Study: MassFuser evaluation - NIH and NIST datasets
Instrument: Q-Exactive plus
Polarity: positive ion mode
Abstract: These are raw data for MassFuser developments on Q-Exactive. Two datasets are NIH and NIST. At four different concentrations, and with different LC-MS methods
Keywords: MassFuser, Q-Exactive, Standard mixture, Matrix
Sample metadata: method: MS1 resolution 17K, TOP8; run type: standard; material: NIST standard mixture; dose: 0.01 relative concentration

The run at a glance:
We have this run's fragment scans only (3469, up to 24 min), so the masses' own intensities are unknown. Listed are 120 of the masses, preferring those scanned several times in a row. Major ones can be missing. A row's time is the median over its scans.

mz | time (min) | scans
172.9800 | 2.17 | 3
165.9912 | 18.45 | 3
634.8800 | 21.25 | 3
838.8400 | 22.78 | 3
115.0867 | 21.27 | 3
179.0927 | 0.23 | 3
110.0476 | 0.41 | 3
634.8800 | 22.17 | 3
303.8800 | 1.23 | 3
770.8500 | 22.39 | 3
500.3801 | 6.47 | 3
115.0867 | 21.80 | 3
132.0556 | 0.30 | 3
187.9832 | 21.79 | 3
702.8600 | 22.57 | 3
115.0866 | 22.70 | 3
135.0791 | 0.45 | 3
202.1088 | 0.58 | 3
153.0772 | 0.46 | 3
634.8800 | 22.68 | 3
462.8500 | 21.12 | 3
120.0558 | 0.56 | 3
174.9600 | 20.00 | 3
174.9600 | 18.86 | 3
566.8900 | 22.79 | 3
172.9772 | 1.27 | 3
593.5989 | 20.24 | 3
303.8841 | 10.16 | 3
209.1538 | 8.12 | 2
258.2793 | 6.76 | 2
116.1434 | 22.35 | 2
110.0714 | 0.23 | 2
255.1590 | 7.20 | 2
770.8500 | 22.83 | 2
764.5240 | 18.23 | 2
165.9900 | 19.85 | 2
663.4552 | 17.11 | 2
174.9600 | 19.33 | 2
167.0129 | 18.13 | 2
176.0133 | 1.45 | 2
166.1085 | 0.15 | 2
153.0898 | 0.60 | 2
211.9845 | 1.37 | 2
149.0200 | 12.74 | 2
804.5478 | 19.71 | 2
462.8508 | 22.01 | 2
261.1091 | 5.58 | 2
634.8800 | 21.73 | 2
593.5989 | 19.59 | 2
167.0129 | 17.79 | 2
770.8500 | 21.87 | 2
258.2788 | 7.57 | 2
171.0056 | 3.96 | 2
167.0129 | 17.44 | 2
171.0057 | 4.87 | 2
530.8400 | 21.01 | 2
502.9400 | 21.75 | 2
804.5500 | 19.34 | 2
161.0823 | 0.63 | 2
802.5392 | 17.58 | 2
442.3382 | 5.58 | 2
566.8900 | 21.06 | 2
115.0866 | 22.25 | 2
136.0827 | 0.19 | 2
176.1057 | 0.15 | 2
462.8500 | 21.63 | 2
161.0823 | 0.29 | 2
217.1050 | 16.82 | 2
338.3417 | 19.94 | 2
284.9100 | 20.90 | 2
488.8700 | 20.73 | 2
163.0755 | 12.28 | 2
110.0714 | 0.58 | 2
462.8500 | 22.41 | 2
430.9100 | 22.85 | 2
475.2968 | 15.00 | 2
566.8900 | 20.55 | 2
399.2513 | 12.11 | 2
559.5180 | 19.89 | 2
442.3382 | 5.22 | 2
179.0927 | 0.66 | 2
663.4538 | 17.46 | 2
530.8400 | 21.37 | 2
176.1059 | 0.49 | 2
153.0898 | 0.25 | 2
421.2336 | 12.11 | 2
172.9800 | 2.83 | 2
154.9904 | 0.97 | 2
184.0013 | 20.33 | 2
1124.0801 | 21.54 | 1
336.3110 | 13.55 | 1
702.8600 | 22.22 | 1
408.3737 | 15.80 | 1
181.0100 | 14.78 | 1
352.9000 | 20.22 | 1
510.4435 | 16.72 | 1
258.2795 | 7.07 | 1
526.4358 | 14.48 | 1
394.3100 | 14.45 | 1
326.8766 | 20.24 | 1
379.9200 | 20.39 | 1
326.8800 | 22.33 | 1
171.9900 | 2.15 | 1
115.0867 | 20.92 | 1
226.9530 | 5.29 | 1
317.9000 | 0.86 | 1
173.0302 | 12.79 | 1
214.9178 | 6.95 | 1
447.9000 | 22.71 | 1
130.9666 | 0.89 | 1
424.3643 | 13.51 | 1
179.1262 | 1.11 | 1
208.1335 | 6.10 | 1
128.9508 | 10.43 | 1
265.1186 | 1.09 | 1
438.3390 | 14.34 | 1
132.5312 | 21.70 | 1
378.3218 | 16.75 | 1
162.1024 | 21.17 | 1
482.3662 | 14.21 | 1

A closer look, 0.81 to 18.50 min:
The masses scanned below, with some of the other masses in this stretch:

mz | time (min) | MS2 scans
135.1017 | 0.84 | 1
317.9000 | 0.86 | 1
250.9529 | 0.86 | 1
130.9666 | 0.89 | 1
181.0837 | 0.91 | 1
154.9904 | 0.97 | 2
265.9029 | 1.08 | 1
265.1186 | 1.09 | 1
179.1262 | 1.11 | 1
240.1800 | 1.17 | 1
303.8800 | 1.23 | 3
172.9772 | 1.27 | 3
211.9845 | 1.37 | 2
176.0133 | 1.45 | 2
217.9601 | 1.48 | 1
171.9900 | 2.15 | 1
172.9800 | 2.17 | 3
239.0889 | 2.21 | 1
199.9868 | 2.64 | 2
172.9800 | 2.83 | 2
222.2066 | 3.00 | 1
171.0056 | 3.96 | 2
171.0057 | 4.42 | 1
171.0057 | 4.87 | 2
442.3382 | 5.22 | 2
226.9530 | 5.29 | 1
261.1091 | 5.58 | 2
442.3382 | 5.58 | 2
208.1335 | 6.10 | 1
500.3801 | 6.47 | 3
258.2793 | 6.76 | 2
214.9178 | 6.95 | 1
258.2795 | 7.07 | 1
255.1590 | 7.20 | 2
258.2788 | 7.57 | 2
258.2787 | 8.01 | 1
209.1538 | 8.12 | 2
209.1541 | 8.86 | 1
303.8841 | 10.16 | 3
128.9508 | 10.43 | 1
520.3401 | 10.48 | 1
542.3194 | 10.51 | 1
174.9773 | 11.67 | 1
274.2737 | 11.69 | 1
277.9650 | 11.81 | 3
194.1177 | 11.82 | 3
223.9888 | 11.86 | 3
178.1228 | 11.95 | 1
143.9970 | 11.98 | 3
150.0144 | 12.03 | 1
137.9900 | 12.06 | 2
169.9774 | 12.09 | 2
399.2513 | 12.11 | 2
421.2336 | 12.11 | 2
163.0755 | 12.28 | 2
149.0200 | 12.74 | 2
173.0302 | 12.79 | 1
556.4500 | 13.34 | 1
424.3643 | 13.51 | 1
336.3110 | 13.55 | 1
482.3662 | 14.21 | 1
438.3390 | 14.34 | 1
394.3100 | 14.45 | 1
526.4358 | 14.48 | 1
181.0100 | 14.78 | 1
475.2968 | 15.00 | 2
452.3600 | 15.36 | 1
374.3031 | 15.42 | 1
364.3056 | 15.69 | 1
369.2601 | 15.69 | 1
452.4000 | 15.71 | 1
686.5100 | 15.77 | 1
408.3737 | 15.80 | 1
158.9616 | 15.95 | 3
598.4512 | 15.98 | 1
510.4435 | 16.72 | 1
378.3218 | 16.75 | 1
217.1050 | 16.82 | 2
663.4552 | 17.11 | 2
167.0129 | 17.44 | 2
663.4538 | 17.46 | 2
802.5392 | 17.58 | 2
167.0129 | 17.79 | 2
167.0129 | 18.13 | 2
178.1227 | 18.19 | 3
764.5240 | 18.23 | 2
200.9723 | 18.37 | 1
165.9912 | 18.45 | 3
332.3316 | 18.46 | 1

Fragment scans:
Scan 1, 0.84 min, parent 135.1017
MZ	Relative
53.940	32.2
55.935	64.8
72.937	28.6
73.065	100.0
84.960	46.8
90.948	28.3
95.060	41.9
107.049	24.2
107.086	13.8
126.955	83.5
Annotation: No confident formula. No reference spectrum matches.

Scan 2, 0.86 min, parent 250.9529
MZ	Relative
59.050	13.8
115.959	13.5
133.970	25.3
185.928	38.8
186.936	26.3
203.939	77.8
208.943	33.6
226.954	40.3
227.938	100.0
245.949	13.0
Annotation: Reads as inorganic or metal-containing ion.

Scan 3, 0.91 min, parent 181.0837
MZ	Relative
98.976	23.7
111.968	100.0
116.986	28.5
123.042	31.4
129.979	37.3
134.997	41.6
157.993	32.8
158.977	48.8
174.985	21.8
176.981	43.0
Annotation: Ion formula probably C8H14NaO3+. This spectrum alone may not be enough to confirm it. Much of the strong signal is not assigned to this ion.

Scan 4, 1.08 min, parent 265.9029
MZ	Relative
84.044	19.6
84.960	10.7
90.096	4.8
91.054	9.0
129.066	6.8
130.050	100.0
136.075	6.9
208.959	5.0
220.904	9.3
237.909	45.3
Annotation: Reads as inorganic or metal-containing ion.

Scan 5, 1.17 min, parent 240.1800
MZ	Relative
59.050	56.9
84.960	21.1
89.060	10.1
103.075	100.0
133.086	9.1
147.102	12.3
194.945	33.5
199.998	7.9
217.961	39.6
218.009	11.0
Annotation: No confident formula. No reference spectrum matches.

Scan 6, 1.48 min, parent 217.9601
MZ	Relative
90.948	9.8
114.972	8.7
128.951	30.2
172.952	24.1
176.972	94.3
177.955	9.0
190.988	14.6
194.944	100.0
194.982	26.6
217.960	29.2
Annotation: Reads as inorganic or metal-containing ion.

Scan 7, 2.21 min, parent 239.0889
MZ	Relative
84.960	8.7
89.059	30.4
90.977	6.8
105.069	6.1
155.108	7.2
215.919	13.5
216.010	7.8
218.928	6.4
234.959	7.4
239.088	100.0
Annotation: Ion formula probably C10H16NaO5+. This ion alone may not settle the call.

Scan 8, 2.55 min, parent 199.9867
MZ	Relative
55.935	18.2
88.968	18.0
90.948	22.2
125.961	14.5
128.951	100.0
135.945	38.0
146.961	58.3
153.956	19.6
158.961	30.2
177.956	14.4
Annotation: Reads as inorganic or metal-containing ion.

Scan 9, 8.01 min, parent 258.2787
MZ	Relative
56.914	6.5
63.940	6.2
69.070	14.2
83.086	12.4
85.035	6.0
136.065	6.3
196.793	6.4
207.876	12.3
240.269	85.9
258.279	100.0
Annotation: Composition C16H36NO+; not identified further. A better scan would help confirm this.
Peak formulas, by exact mass:
- 69.070 C5H9+
- 83.086 C6H11+
- 240.269 C16H34N+
- 258.279 C16H36NO+ precursor
Chance of each structure for C16H35NO [M+H]+:
- 1-aminohexadecan-2-ol, CCCCCCCCCCCCCCC(O)CN 16%
- 16-aminohexadecan-1-ol, NCCCCCCCCCCCCCCCCO 6%
- other 78%

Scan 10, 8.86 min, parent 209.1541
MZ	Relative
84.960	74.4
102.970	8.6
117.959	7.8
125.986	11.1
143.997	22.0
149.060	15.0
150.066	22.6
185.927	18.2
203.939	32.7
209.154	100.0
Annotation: Ion formula probably C13H21O2+. This spectrum alone may not be enough to confirm it. Much of the strong signal is not assigned to this ion.

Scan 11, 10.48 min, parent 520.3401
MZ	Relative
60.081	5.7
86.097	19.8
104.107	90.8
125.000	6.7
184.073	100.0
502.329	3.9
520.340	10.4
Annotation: lysophosphatidylcholine; LPC 18:2; C26H50NO7P; [M+H]+.
Peak formulas, by exact mass:
- 60.081 C3H10N+
- 86.097 C5H12N+
- 104.107 C5H14NO+
- 125.000 C2H6O4P+
- 184.073 C5H15NO4P+
- 520.340 C26H51NO7P+ precursor

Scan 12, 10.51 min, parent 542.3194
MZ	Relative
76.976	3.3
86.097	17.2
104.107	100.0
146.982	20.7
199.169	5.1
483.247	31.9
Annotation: Comes out with scan 11, and together they fit one molecule, C26H50NO7P, as [M+H]+ there and [M+Na]+ here. That would make the ion C26H50NNaO7P+.
Peak formulas, by exact mass:
- 86.097 C5H12N+
- 104.107 C5H14NO+
- 146.982 C2H5NaO4P+
- 199.169 C12H23O2+
- 483.247 C23H41NaO7P+

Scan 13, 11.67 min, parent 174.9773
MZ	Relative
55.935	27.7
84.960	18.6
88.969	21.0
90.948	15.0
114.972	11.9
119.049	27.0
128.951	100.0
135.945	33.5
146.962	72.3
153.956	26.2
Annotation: Reads as inorganic or metal-containing ion.

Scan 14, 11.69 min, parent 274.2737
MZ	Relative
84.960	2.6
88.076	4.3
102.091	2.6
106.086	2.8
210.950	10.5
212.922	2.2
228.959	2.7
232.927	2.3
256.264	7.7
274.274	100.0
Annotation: Composition C16H36NO2+; not identified further.

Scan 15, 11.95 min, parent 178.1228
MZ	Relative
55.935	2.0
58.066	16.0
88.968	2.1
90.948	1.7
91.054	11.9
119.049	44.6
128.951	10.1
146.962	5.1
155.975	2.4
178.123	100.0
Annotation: [M]+ of C11H16NO; best candidate, uncertain: trimethyl(phenacyl)azanium, C[N+](C)(C)CC(=O)c1ccccc1.
Peak formulas, by exact mass:
- 58.066 C3H8N+
- 91.054 C7H7+
- 119.049 C8H7O+
- 178.123 C11H16NO+ precursor
Chance of each structure for C11H16NO [M]+:
- trimethyl(phenacyl)azanium, C[N+](C)(C)CC(=O)c1ccccc1 60%
- other 40%

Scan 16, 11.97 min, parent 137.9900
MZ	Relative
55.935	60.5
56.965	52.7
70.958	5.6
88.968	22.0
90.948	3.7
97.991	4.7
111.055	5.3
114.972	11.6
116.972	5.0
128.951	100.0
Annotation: Reads as inorganic or metal-containing ion.

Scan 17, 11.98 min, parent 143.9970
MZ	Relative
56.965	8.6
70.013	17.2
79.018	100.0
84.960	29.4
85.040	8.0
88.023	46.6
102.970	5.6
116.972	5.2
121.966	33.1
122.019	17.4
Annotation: No confident formula. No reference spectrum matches.

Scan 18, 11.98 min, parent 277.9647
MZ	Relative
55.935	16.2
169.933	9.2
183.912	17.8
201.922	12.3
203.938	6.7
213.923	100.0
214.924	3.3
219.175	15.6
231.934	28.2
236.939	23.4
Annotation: Reads as inorganic or metal-containing ion.

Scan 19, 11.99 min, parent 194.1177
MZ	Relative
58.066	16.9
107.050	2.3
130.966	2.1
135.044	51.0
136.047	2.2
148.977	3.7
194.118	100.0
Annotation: [M]+ of C11H16NO2; best candidate, uncertain: (4-carboxyphenyl)methyl-trimethylazanium, C[N+](C)(C)Cc1ccc(C(=O)O)cc1.
Peak formulas, by exact mass:
- 58.066 C3H8N+
- 107.050 C7H7O+
- 135.044 C8H7O2+
- 194.118 C11H16NO2+ precursor
Chance of each structure for C11H16NO2 [M]+:
- (4-carboxyphenyl)methyl-trimethylazanium, C[N+](C)(C)Cc1ccc(C(=O)O)cc1 57%
- (3-carboxyphenyl)methyl-trimethylazanium, C[N+](C)(C)Cc1cccc(C(=O)O)c1 6%
- other 37%

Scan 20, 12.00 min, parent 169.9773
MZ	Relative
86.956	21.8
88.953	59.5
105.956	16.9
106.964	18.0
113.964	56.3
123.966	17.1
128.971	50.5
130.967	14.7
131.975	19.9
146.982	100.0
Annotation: Reads as inorganic or metal-containing ion.

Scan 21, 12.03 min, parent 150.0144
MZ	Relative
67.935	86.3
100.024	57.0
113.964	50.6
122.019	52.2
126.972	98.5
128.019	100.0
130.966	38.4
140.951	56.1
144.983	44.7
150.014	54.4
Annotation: Mass differences fit CO to 122.019. No confident formula. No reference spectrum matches.

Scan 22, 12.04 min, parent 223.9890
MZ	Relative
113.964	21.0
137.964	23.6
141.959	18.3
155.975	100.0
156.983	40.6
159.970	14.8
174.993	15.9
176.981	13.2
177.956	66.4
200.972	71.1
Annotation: Reads as inorganic or metal-containing ion.

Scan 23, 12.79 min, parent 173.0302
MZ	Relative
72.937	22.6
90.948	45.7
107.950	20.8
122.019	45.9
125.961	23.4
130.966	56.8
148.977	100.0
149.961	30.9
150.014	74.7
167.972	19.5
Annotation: Reads as inorganic or metal-containing ion.

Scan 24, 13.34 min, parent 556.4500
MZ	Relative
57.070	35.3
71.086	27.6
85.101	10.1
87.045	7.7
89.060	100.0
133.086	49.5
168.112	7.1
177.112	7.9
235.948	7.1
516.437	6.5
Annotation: No confident formula. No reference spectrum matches.

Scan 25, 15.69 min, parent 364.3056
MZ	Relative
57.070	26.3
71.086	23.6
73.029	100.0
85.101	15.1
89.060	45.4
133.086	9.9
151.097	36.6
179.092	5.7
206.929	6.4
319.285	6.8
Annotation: Likely 2-[2-(2-dodecoxyethoxy)ethoxy]ethyl formate, CCCCCCCCCCCCOCCOCCOCCOC=O or a close isomer (C19H38O5, [M+NH4]+). Class: Carboxylic acids and derivatives.
Peak formulas, by exact mass:
- 57.070 C4H9+
- 71.086 C5H11+
- 73.029 C3H5O2+
- 85.101 C6H13+
- 151.097 C6H15O4+
- 179.092 C7H15O5+
- 319.285 C18H39O4+

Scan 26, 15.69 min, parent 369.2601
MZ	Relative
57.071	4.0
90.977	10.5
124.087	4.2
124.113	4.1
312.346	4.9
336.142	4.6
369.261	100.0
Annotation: Appears at about the same time as scan 25, and together they fit one molecule, C19H38O5, as [M+NH4]+ there and [M+Na]+ here. The ion is then C19H38NaO5+.

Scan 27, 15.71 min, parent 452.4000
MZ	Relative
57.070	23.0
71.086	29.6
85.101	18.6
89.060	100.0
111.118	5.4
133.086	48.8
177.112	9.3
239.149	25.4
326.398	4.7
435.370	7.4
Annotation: Tentatively CCCCCCCCCCCCCCOCCOCCOCCOCCOCCO or a related isomer (C24H50O6, [M+NH4]+). Class: Organooxygen compounds.
Peak formulas, by exact mass:
- 57.070 C4H9+
- 71.086 C5H11+
- 85.101 C6H13+
- 111.118 C8H15+
- 239.149 C10H23O6+
- 435.370 C24H51O6+

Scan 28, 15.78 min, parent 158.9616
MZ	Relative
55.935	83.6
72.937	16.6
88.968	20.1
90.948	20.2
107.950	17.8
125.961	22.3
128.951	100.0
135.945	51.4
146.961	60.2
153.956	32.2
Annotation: Reads as salt cluster ion.

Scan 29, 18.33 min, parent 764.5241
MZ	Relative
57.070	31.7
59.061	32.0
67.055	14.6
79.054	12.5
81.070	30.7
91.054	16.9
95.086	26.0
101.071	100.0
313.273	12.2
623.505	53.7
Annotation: phosphatidylethanolamine; PE 38:6; C43H74NO8P; [M+H]+.
Peak formulas, by exact mass:
- 57.070 C4H9+
- 67.055 C5H7+
- 79.054 C6H7+
- 81.070 C6H9+
- 91.054 C7H7+
- 95.086 C7H11+
- 313.273 C19H37O3+
- 623.505 C41H67O4+

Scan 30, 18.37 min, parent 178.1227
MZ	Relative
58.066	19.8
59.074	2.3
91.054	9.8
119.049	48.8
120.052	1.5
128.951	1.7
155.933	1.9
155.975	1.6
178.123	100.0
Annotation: Composition C11H16NO+; not identified further. Class: Benzene and substituted derivatives.
Peak formulas, by exact mass:
- 58.066 C3H8N+
- 91.054 C7H7+
- 119.049 C8H7O+
- 178.123 C11H16NO+ precursor
Chance of each structure for C11H16NO [M]+:
- (3-formylphenyl)methyl-trimethylazanium, C[N+](C)(C)Cc1cccc(C=O)c1 34%
- (2-formylphenyl)methyl-trimethylazanium, C[N+](C)(C)Cc1ccccc1C=O 27%
- trimethyl(phenacyl)azanium, C[N+](C)(C)CC(=O)c1ccccc1 16%
- (4-formylphenyl)methyl-trimethylazanium, C[N+](C)(C)Cc1ccc(C=O)cc1 4%
- other 19%

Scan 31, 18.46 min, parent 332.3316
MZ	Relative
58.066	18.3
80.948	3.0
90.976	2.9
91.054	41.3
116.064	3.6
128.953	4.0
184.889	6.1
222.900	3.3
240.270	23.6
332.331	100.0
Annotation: [M]+ of C23H42N: Benzyl-dimethyl-tetradecylammonium, CCCCCCCCCCCCCC[N+](C)(C)Cc1ccccc1, or an isomer much like it. Class: Benzene and substituted derivatives.
Peak formulas, by exact mass:
- 58.066 C3H8N+
- 91.054 C7H7+
- 240.270 C16H34N+
- 332.331 C23H42N+ precursor

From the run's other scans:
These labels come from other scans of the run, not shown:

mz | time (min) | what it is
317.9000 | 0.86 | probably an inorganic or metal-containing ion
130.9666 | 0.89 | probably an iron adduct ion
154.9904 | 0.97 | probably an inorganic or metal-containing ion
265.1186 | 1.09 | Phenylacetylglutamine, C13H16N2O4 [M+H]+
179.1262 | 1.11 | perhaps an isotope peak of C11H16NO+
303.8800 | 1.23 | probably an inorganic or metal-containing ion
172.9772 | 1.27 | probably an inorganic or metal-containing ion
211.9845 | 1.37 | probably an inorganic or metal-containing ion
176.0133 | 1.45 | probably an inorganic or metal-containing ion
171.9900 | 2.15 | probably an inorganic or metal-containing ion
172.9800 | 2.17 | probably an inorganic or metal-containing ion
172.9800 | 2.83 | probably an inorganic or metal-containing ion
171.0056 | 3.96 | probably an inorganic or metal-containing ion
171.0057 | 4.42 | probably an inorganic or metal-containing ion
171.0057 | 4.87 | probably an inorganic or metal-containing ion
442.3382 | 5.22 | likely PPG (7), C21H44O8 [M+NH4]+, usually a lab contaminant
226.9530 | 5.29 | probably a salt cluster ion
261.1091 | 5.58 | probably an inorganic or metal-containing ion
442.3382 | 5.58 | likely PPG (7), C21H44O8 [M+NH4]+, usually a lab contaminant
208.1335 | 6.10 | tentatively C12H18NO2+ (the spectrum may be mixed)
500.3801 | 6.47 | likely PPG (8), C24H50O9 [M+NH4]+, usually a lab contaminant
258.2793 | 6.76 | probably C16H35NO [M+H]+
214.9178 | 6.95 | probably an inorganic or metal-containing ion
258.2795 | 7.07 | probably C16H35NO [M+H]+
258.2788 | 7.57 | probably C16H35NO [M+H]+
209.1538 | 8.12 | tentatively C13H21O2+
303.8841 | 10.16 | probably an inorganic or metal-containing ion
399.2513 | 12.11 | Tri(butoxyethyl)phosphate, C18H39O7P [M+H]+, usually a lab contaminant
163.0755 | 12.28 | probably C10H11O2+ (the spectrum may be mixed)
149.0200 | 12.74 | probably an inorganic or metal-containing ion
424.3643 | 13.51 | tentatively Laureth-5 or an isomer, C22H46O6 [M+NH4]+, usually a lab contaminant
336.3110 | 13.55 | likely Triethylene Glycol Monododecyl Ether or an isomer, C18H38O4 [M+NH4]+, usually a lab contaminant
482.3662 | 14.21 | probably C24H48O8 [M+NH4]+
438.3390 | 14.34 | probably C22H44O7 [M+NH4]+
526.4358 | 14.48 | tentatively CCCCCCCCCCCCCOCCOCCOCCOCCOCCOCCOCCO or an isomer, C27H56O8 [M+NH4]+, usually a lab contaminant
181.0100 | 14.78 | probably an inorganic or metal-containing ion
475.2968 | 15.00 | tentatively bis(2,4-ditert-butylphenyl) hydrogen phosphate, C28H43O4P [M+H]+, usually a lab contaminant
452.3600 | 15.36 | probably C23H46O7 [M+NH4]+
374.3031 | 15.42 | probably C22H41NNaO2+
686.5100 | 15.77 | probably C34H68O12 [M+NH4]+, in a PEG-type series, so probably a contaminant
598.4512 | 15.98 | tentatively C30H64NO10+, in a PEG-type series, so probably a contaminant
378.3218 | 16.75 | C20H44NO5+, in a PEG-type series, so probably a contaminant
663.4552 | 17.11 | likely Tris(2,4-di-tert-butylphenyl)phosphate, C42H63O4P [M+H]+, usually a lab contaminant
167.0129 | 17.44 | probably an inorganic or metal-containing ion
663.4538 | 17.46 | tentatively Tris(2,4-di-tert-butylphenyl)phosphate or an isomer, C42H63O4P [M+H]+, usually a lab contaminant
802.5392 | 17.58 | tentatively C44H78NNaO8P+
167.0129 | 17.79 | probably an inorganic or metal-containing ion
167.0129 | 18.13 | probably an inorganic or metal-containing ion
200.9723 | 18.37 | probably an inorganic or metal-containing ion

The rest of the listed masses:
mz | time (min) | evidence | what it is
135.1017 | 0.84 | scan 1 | unknown
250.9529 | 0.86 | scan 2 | probably an inorganic or metal-containing ion
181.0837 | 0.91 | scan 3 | tentatively C8H14NaO3+ (the spectrum may be mixed)
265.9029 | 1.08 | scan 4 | probably an inorganic or metal-containing ion
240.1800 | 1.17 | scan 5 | unknown
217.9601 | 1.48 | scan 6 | probably an inorganic or metal-containing ion
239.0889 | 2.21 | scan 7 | tentatively C10H16NaO5+
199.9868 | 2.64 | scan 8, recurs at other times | probably an inorganic or metal-containing ion (perhaps background, or a peak's tail)
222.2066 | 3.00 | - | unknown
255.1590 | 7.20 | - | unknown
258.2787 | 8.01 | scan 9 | probably C16H36NO+
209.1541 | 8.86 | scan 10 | tentatively C13H21O2+ (the spectrum may be mixed)
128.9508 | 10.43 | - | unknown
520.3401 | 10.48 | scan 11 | LPC 18:2, C26H50NO7P [M+H]+
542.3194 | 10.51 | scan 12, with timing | probably [M+Na]+ of the molecule that gives 520.3401 (LPC 18:2)
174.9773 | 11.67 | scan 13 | probably an inorganic or metal-containing ion
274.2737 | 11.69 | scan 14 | probably C16H36NO2+
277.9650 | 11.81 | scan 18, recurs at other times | probably an inorganic or metal-containing ion (perhaps background, or a peak's tail)
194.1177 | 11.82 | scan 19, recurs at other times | tentatively (4-carboxyphenyl)methyl-trimethylazanium, C11H16NO2 [M]+, usually a lab contaminant (perhaps background, or a peak's tail)
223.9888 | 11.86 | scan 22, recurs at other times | probably an inorganic or metal-containing ion (perhaps background, or a peak's tail)
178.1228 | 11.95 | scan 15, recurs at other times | tentatively trimethyl(phenacyl)azanium, C11H16NO [M]+ (perhaps background, or a peak's tail)
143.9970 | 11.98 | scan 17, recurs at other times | unknown (perhaps background, or a peak's tail)
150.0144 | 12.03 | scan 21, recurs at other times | unknown (perhaps background, or a peak's tail)
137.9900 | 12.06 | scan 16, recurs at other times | probably an inorganic or metal-containing ion (perhaps background, or a peak's tail)
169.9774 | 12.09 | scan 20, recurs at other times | probably an inorganic or metal-containing ion (perhaps background, or a peak's tail)
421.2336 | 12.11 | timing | probably [M+Na]+ of the molecule that gives 399.2513 (Tri(butoxyethyl)phosphate), usually a lab contaminant
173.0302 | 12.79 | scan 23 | probably an inorganic or metal-containing ion
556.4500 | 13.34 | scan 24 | unknown
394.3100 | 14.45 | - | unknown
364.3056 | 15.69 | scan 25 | likely 2-[2-(2-dodecoxyethoxy)ethoxy]ethyl formate or an isomer, C19H38O5 [M+NH4]+, usually a lab contaminant
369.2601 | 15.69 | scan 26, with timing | probably [M+Na]+ of the molecule that gives 364.3056 (likely 2-[2-(2-dodecoxyethoxy)ethoxy]ethyl formate or an isomer), usually a lab contaminant
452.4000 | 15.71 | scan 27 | tentatively CCCCCCCCCCCCCCOCCOCCOCCOCCOCCO or an isomer, C24H50O6 [M+NH4]+, usually a lab contaminant
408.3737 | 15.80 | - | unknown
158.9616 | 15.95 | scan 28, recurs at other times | probably a salt cluster ion (perhaps background, or a peak's tail)
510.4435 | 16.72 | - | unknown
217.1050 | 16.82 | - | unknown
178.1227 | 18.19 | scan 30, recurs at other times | C11H16NO+ (perhaps background, or a peak's tail)
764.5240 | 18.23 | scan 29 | PE 38:6, C43H74NO8P [M+H]+
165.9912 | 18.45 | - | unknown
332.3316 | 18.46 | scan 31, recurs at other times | Benzyl-dimethyl-tetradecylammonium or an isomer, C23H42N [M]+, usually a lab contaminant (perhaps background, or a peak's tail)

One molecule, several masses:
- At 10.48 min, 2 masses probably come from one molecule, LPC 18:2 (C26H50NO7P): 520.3401 [M+H]+ and 542.3194 [M+Na]+.
- At 12.11 min, 2 masses probably come from one molecule, Tri(butoxyethyl)phosphate (C18H39O7P), usually a lab contaminant: 399.2513 [M+H]+ and 421.2336 [M+Na]+.
- At 15.69 min, 2 masses probably come from one molecule, likely 2-[2-(2-dodecoxyethoxy)ethoxy]ethyl formate or an isomer (C19H38O5), usually a lab contaminant: 364.3056 [M+NH4]+ and 369.2601 [M+Na]+.